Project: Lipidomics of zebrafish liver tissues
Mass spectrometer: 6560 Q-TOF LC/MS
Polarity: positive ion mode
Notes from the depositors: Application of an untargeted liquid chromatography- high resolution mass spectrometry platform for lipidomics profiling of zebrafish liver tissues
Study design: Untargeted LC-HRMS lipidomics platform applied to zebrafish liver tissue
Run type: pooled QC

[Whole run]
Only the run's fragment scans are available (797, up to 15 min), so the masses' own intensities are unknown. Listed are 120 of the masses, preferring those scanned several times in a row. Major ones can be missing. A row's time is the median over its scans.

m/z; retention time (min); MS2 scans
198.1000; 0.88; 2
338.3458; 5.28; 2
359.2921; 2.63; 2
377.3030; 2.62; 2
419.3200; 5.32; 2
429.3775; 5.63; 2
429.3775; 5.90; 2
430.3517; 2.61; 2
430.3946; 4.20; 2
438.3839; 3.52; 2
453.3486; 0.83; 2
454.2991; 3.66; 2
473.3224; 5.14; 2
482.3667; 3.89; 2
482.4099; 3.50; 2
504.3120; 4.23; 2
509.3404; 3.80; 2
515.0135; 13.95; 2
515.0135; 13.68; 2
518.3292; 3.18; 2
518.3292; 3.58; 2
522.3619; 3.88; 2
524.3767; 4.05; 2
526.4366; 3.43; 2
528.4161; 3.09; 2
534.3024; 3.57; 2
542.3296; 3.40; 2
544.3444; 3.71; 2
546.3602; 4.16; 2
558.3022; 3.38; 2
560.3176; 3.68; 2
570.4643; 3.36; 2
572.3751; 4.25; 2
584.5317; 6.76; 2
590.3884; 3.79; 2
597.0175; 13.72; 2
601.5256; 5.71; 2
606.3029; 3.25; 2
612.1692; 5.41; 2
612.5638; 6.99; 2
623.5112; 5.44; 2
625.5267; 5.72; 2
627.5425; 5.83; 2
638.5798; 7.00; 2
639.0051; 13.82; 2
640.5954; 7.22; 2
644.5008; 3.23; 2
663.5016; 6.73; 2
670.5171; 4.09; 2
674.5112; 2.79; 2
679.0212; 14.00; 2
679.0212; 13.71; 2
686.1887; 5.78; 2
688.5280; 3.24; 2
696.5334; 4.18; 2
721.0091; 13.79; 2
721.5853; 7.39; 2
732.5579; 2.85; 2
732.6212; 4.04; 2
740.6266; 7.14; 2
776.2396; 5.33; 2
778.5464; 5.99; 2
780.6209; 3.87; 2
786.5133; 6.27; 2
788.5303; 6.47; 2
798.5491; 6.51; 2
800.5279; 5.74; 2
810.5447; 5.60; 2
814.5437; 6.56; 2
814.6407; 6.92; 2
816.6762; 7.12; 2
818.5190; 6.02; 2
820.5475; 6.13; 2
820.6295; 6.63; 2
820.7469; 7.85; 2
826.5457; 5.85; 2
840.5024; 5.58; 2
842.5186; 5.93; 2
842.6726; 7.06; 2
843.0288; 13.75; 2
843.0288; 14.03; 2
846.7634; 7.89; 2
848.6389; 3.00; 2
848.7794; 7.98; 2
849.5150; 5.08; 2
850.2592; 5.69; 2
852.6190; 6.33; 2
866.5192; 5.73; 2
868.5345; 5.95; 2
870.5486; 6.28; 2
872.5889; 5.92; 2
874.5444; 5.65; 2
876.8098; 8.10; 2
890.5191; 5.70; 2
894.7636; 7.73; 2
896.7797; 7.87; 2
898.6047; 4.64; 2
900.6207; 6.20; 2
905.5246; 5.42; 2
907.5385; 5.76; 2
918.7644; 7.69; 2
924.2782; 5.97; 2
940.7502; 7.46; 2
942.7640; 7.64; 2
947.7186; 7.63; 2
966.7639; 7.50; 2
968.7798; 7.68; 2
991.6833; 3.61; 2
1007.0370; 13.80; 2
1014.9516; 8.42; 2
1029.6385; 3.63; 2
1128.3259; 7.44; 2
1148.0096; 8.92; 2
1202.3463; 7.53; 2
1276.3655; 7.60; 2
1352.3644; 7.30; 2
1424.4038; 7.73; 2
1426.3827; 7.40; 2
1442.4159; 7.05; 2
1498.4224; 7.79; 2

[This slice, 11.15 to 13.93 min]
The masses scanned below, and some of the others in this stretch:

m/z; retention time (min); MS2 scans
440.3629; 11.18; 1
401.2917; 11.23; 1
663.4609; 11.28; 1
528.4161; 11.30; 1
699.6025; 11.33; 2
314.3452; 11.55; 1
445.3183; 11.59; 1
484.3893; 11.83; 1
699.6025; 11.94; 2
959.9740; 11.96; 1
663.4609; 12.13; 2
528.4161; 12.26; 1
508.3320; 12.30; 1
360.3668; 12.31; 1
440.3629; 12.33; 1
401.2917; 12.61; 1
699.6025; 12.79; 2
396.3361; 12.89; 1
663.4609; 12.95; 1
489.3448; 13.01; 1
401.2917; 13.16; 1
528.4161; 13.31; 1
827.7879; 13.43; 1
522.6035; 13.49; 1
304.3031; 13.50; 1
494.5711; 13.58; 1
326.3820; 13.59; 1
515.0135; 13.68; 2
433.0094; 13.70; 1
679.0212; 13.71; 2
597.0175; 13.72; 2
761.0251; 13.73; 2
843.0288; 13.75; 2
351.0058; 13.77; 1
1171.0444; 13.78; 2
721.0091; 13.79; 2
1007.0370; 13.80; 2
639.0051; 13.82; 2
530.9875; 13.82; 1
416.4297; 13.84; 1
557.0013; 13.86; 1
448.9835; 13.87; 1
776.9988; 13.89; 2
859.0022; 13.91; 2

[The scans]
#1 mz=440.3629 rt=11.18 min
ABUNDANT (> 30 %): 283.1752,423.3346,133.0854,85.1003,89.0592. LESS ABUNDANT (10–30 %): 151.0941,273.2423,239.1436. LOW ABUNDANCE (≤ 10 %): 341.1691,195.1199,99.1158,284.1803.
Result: [M+NH4]+ of C22H46O7; a weak lead is CCCCCCCCCCOCCOCCOCCOCCOCCOCCO or something close to it. Class: Organooxygen compounds.
Peak assignments:
  283.1752 = C12H27O7+ loss of C10H23N
  133.0854 = C6H13O3+
  99.1158 = C7H15+
  89.0592 = C4H9O2+
  85.1003 = C6H13+
Candidates for C22H46O7 [M+NH4]+, with the chance of each:
  CCCCCCCCCCOCCOCCOCCOCCOCCOCCO (0.42)
  CCCCCCCCC(C)OCCOCCOCCOCCOCCOCCO (in silico) (0.05)
  CCCCCC(CCC)COCCOCCOCCOCCOCCOCCO (0.05)
  other (0.48)

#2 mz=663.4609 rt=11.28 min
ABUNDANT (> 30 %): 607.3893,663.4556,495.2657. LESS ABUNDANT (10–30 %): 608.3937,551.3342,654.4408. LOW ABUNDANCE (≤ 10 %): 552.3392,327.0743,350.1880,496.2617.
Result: Likely Tris(2,4-di-tert-butylphenyl)phosphate, CC(C)(C)c1ccc(OP(=O)(Oc2ccc(C(C)(C)C)cc2C(C)(C)C)Oc2ccc(C(C)(C)C)cc2C(C)(C)C)c(C(C)(C)C)c1 (C42H63O4P, [M+H]+).
Peak assignments:
  663.4556 = precursor
  607.3893 = C38H56O4P+ loss of C4H8
  495.2657 = C30H40O4P+ loss of C12H24
Candidates for C42H63O4P [M+H]+, with the chance of each:
  Tris(2,4-di-tert-butylphenyl)phosphate, CC(C)(C)c1ccc(OP(=O)(Oc2ccc(C(C)(C)C)cc2C(C)(C)C)Oc2ccc(C(C)(C)C)cc2C(C)(C)C)c(C(C)(C)C)c1 (0.86)
  other (0.14)

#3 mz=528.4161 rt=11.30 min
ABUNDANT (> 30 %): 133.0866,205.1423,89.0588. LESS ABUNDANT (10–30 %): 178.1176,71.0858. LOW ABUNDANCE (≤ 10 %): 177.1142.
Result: [M+NH4]+ of C26H54O9; a weak lead is CCCCCCCCCCOCCOCCOCCOCCOCCOCCOCCOCCO or something close to it. Class: Organooxygen compounds.
Peak assignments:
  205.1423 = C10H21O4+
  133.0866 = C6H13O3+
  89.0588 = C4H9O2+
  71.0858 = C5H11+
Candidates for C26H54O9 [M+NH4]+, with the chance of each:
  CCCCCCCCCCOCCOCCOCCOCCOCCOCCOCCOCCO (0.37)
  other (0.63)

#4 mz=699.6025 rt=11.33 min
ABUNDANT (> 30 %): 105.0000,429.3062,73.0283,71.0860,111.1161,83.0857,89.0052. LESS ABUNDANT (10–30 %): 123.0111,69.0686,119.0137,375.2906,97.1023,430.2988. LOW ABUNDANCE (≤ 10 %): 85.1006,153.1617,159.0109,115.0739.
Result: Best ion formula, uncertain: C42H83O5S+.
Peak assignments:
  159.0109 = C6H7O3S+
  123.0111 = C3H7O3S+
  111.1161 = C8H15+
  105.0000 = C3H5O2S+
  89.0052 = C3H5OS+
  85.1006 = C6H13+
  83.0857 = C6H11+
  73.0283 = C3H5O2+
  71.0860 = C5H11+
Candidates for C42H82O5S [M+H]+, with the chance of each:
  octadecyl 3-(3-octadecoxy-3-oxopropyl)sulfinylpropanoate, CCCCCCCCCCCCCCCCCCOC(=O)CCS(=O)CCC(=O)OCCCCCCCCCCCCCCCCCC (0.08)
  CCCCCCCCCCCCCCCCCCOC(=O)CCSCCC(=O)OCCCCCCCCCCCCCCCCCCO (in silico) (0.04)
  CC(C)CCCCCCCCCCCCCCCOC(=O)CC[S+]([O-])CCC(=O)OCCCCCCCCCCCCCCCC(C)C (in silico) (0.04)
  other (0.84)

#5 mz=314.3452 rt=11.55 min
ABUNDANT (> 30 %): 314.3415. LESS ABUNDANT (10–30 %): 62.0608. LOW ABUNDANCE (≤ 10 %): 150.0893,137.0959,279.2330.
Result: Best ion formula, uncertain: C20H44NO+. This scan alone may not settle the call.

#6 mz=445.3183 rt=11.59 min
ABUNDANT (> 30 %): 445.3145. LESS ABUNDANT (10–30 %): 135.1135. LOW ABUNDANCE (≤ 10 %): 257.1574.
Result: C22H46NaO7+; most likely C22H46O7 as [M+Na]+. No structure assigned. This ion alone may not settle the call.

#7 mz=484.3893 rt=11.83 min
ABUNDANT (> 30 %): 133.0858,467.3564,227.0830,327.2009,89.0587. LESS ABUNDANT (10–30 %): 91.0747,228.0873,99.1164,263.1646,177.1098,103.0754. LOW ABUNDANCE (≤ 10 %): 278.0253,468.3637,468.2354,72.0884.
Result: [M+NH4]+ of C24H50O8; a weak lead is CCCCCCCCCCOCCOCCOCCOCCOCCOCCOCCO or something close to it. Class: Organooxygen compounds.
Peak assignments:
  467.3564 = C24H51O8+ loss of NH3
  327.2009 = C14H31O8+ loss of C10H23N
  263.1646 = C16H23O3+
  133.0858 = C6H13O3+
  103.0754 = C5H11O2+
  99.1164 = C7H15+
  91.0747 = C4H11O2+
  89.0587 = C4H9O2+
Candidates for C24H50O8 [M+NH4]+, with the chance of each:
  CCCCCCCCCCOCCOCCOCCOCCOCCOCCOCCO (0.44)
  CCCCCC(CCC)COCCOCCOCCOCCOCCOCCOCCO (0.06)
  CC(C)CCCCCCCOCCOCCOCCOCCOCCOCCOCCO (0.03)
  other (0.47)

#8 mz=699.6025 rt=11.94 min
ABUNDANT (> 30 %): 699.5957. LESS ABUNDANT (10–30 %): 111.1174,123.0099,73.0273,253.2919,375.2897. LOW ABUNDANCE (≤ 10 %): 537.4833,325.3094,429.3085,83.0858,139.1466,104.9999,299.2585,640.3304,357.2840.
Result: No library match. No confident formula. Low-mass fragments fit 111.1174 C8H15+, 83.0858 C6H11+, 73.0273 C3H5O2+.

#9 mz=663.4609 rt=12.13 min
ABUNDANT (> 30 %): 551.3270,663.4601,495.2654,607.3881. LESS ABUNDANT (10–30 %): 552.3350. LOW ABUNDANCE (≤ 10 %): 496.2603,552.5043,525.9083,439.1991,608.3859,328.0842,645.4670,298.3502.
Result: Likely Tris(2,4-di-tert-butylphenyl)phosphate, CC(C)(C)c1ccc(OP(=O)(Oc2ccc(C(C)(C)C)cc2C(C)(C)C)Oc2ccc(C(C)(C)C)cc2C(C)(C)C)c(C(C)(C)C)c1 (C42H63O4P, [M+H]+). Class: Organic phosphoric acids and derivatives.
Peak assignments:
  663.4601 = precursor
  607.3881 = C38H56O4P+ loss of C4H8
  552.3350 = C34H49O4P+•
  551.3270 = C34H48O4P+ loss of C8H16
  495.2654 = C30H40O4P+ loss of C12H24
Candidates for C42H63O4P [M+H]+, with the chance of each:
  Tris(2,4-di-tert-butylphenyl)phosphate, CC(C)(C)c1ccc(OP(=O)(Oc2ccc(C(C)(C)C)cc2C(C)(C)C)Oc2ccc(C(C)(C)C)cc2C(C)(C)C)c(C(C)(C)C)c1 (0.81)
  other (0.19)

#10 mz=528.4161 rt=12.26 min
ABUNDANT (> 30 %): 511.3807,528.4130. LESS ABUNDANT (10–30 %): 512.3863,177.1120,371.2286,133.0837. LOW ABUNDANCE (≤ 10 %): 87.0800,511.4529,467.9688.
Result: [M+NH4]+ of C26H54O9; a weak lead is CCCCCCCCCCOCCOCCOCCOCCOCCOCCOCCOCCO or something close to it. Class: Organooxygen compounds.
Peak assignments:
  528.4130 = precursor
  511.3807 = C26H55O9+ loss of NH3
  371.2286 = C16H35O9+ loss of C10H23N
  177.1120 = C8H17O4+
  87.0800 = C5H11O+
Candidates for C26H54O9 [M+NH4]+, with the chance of each:
  CCCCCCCCCCOCCOCCOCCOCCOCCOCCOCCOCCO (0.29)
  CC(C)CCCCCCCOCCOCCOCCOCCOCCOCCOCCOCCO (0.05)
  CCCCCC(CCC)COCCOCCOCCOCCOCCOCCOCCOCCO (0.04)
  other (0.62)

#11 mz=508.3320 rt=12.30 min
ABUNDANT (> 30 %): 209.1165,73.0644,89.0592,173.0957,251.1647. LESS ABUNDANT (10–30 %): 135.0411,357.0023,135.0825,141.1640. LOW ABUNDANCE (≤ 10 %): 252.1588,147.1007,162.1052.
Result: C28H46NO7+; most likely C28H42O7 as [M+NH4]+. No structure assigned.
Peak assignments:
  252.1588 = C14H22NO3+
  251.1647 = C15H23O3+
  209.1165 = C12H17O3+
  173.0957 = C12H13O+
  147.1007 = C7H15O3+
  141.1640 = C10H21+
  73.0644 = C4H9O+
Candidates for C28H42O7 [M+NH4]+, with the chance of each:
  COCC(C)OCC(O)COc1ccc(C(C)(C)c2ccc(OCC(O)COC(C)C)cc2)cc1 (in silico) (0.16)
  other (0.84)

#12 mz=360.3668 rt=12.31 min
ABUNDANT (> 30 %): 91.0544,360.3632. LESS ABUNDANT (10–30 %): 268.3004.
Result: [M]+ of C25H46N: Cetalkonium, CCCCCCCCCCCCCCCC[N+](C)(C)Cc1ccccc1, or an isomer much like it. Class: Benzene and substituted derivatives.
Peak assignments:
  360.3632 = precursor
  268.3004 = C18H38N+ loss of C7H8
  91.0544 = C7H7+
Candidates for C25H46N [M]+, with the chance of each:
  Cetalkonium, CCCCCCCCCCCCCCCC[N+](C)(C)Cc1ccccc1 (0.47)
  other (0.53)

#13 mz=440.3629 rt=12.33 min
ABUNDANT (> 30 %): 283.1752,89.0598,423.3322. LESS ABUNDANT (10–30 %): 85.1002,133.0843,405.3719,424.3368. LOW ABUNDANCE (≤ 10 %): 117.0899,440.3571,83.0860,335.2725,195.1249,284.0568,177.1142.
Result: [M+NH4]+ of C22H46O7; a weak lead is CCCCCCCCCCOCCOCCOCCOCCOCCOCCO or something close to it.
Peak assignments:
  440.3571 = precursor
  423.3322 = C22H47O7+ loss of NH3
  283.1752 = C12H27O7+ loss of C10H23N
  117.0899 = C6H13O2+
  89.0598 = C4H9O2+
  85.1002 = C6H13+
  83.0860 = C6H11+
Candidates for C22H46O7 [M+NH4]+, with the chance of each:
  CCCCCCCCCCOCCOCCOCCOCCOCCOCCO (0.42)
  CCCCCCCCC(C)OCCOCCOCCOCCOCCOCCO (in silico) (0.05)
  CCCCCC(CCC)COCCOCCOCCOCCOCCOCCO (0.05)
  other (0.48)

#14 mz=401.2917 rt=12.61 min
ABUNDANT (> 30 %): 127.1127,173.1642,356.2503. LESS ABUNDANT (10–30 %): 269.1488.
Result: Best ion formula, uncertain: C20H42NaO6+. This ion alone may not settle the call.

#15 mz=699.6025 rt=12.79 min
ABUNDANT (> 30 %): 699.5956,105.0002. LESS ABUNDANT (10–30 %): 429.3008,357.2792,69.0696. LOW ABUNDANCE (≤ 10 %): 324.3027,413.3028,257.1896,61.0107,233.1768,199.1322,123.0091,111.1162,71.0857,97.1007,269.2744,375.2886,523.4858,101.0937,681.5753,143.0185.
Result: C42H83O5S+; most likely C42H82O5S as [M+H]+. No structure assigned. This scan alone may not settle the call.
Peak assignments:
  699.5956 = precursor
  429.3008 = C24H45O4S+
  375.2886 = C24H39O3+
  357.2792 = C24H37O2+
  257.1896 = C18H25O+
  199.1322 = C11H19O3+
  111.1162 = C8H15+
  105.0002 = C3H5O2S+
  97.1007 = C7H13+
  71.0857 = C5H11+
  69.0696 = C5H9+
  61.0107 = C2H5S+
Candidates for C42H82O5S [M+H]+, with the chance of each:
  octadecyl 3-(3-octadecoxy-3-oxopropyl)sulfinylpropanoate, CCCCCCCCCCCCCCCCCCOC(=O)CCS(=O)CCC(=O)OCCCCCCCCCCCCCCCCCC (0.27)
  other (0.73)

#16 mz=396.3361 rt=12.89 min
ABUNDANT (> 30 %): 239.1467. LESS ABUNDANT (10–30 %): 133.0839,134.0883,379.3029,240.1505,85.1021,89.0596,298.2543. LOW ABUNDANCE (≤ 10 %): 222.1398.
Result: Ion formula C20H46NO6+; adduct and structure open. This scan alone may not settle the call.

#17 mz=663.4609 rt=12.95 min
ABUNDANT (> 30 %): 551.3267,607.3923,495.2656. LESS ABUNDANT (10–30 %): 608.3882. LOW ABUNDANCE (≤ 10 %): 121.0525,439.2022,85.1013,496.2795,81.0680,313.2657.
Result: Likely Tris(2,4-di-tert-butylphenyl)phosphate, CC(C)(C)c1ccc(OP(=O)(Oc2ccc(C(C)(C)C)cc2C(C)(C)C)Oc2ccc(C(C)(C)C)cc2C(C)(C)C)c(C(C)(C)C)c1 or a close isomer (C42H63O4P, [M+H]+). Class: Organic phosphoric acids and derivatives.
Peak assignments:
  607.3923 = C38H56O4P+ loss of C4H8
  551.3267 = C34H48O4P+ loss of C8H16
  495.2656 = C30H40O4P+ loss of C12H24
  439.2022 = C26H32O4P+
  85.1013 = C6H13+
Candidates for C42H63O4P [M+H]+, with the chance of each:
  Tris(2,4-di-tert-butylphenyl)phosphate, CC(C)(C)c1ccc(OP(=O)(Oc2ccc(C(C)(C)C)cc2C(C)(C)C)Oc2ccc(C(C)(C)C)cc2C(C)(C)C)c(C(C)(C)C)c1 (0.39)
  tris(3,5-ditert-butylphenyl) phosphate, CC(C)(C)c1cc(OP(=O)(Oc2cc(C(C)(C)C)cc(C(C)(C)C)c2)Oc2cc(C(C)(C)C)cc(C(C)(C)C)c2)cc(C(C)(C)C)c1 (0.04)
  other (0.57)

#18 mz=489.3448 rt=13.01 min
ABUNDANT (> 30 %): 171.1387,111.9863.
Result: C24H50NaO8+; most likely C24H50O8 as [M+Na]+. No structure assigned. Class: Organooxygen compounds. This ion alone may not settle the call.
Peak assignments:
  171.1387 = C10H19O2+

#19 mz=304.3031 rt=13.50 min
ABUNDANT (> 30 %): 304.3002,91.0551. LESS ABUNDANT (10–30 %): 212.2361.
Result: [M]+ of C21H38N: Benzododecinium, CCCCCCCCCCCC[N+](C)(C)Cc1ccccc1, or an isomer much like it. Class: Benzene and substituted derivatives.
Peak assignments:
  304.3002 = precursor
  212.2361 = C14H30N+ loss of C7H8
  91.0551 = C7H7+
Candidates for C21H38N [M]+, with the chance of each:
  Benzododecinium, CCCCCCCCCCCC[N+](C)(C)Cc1ccccc1 (0.48)
  other (0.52)

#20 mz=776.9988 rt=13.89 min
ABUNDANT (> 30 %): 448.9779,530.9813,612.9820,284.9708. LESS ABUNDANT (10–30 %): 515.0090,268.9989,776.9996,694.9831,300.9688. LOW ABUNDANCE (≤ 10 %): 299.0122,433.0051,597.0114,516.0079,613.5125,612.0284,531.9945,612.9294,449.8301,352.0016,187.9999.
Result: Likely salt cluster ion: C16H27O20PNa9+.

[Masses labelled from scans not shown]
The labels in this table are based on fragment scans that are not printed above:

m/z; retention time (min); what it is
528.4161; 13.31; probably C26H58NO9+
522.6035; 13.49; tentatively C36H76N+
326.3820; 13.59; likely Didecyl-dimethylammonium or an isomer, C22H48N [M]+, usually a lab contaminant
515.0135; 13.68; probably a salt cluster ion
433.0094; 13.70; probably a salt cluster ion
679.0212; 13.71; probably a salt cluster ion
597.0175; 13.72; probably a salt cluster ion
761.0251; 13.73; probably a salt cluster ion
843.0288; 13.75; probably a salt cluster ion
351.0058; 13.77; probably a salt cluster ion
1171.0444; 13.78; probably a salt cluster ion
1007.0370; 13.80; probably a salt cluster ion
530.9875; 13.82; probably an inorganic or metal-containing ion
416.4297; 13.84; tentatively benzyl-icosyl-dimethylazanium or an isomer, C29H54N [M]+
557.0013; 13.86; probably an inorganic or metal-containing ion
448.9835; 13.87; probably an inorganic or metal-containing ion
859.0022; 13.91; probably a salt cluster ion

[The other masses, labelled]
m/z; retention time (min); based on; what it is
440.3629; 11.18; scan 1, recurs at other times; tentatively CCCCCCCCCCOCCOCCOCCOCCOCCOCCO or an isomer, C22H46O7 [M+NH4]+, usually a lab contaminant (perhaps background, or a peak's tail)
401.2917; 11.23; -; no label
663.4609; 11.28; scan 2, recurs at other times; likely Tris(2,4-di-tert-butylphenyl)phosphate, C42H63O4P [M+H]+, usually a lab contaminant (perhaps background, or a peak's tail)
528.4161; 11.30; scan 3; tentatively CCCCCCCCCCOCCOCCOCCOCCOCCOCCOCCOCCO or an isomer, C26H54O9 [M+NH4]+, usually a lab contaminant
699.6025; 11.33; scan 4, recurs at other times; tentatively C42H83O5S+ (perhaps background, or a peak's tail)
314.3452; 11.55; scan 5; tentatively C20H44NO+
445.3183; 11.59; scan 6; probably C22H46O7 [M+Na]+
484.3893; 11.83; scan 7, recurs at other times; tentatively CCCCCCCCCCOCCOCCOCCOCCOCCOCCOCCO or an isomer, C24H50O8 [M+NH4]+, usually a lab contaminant (perhaps background, or a peak's tail)
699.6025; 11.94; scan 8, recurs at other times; no label (perhaps background, or a peak's tail)
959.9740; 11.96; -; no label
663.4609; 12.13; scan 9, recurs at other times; likely Tris(2,4-di-tert-butylphenyl)phosphate, C42H63O4P [M+H]+, usually a lab contaminant (perhaps background, or a peak's tail)
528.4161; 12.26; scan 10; tentatively CCCCCCCCCCOCCOCCOCCOCCOCCOCCOCCOCCO or an isomer, C26H54O9 [M+NH4]+, usually a lab contaminant
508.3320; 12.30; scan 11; probably C28H42O7 [M+NH4]+
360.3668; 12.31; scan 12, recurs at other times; Cetalkonium or an isomer, C25H46N [M]+, usually a lab contaminant (perhaps background, or a peak's tail)
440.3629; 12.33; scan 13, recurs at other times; tentatively CCCCCCCCCCOCCOCCOCCOCCOCCOCCO or an isomer, C22H46O7 [M+NH4]+, usually a lab contaminant (perhaps background, or a peak's tail)
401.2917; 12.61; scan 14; tentatively C20H42NaO6+
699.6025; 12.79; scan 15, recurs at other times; probably C42H82O5S [M+H]+ (perhaps background, or a peak's tail)
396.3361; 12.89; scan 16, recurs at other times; probably C20H46NO6+ (perhaps background, or a peak's tail)
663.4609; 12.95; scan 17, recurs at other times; likely Tris(2,4-di-tert-butylphenyl)phosphate or an isomer, C42H63O4P [M+H]+, usually a lab contaminant (perhaps background, or a peak's tail)
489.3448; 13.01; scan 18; probably C24H50O8 [M+Na]+
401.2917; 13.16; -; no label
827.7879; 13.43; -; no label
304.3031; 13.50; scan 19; Benzododecinium or an isomer, C21H38N [M]+, usually a lab contaminant
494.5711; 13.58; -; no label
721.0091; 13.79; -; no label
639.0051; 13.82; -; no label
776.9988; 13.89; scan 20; probably a salt cluster ion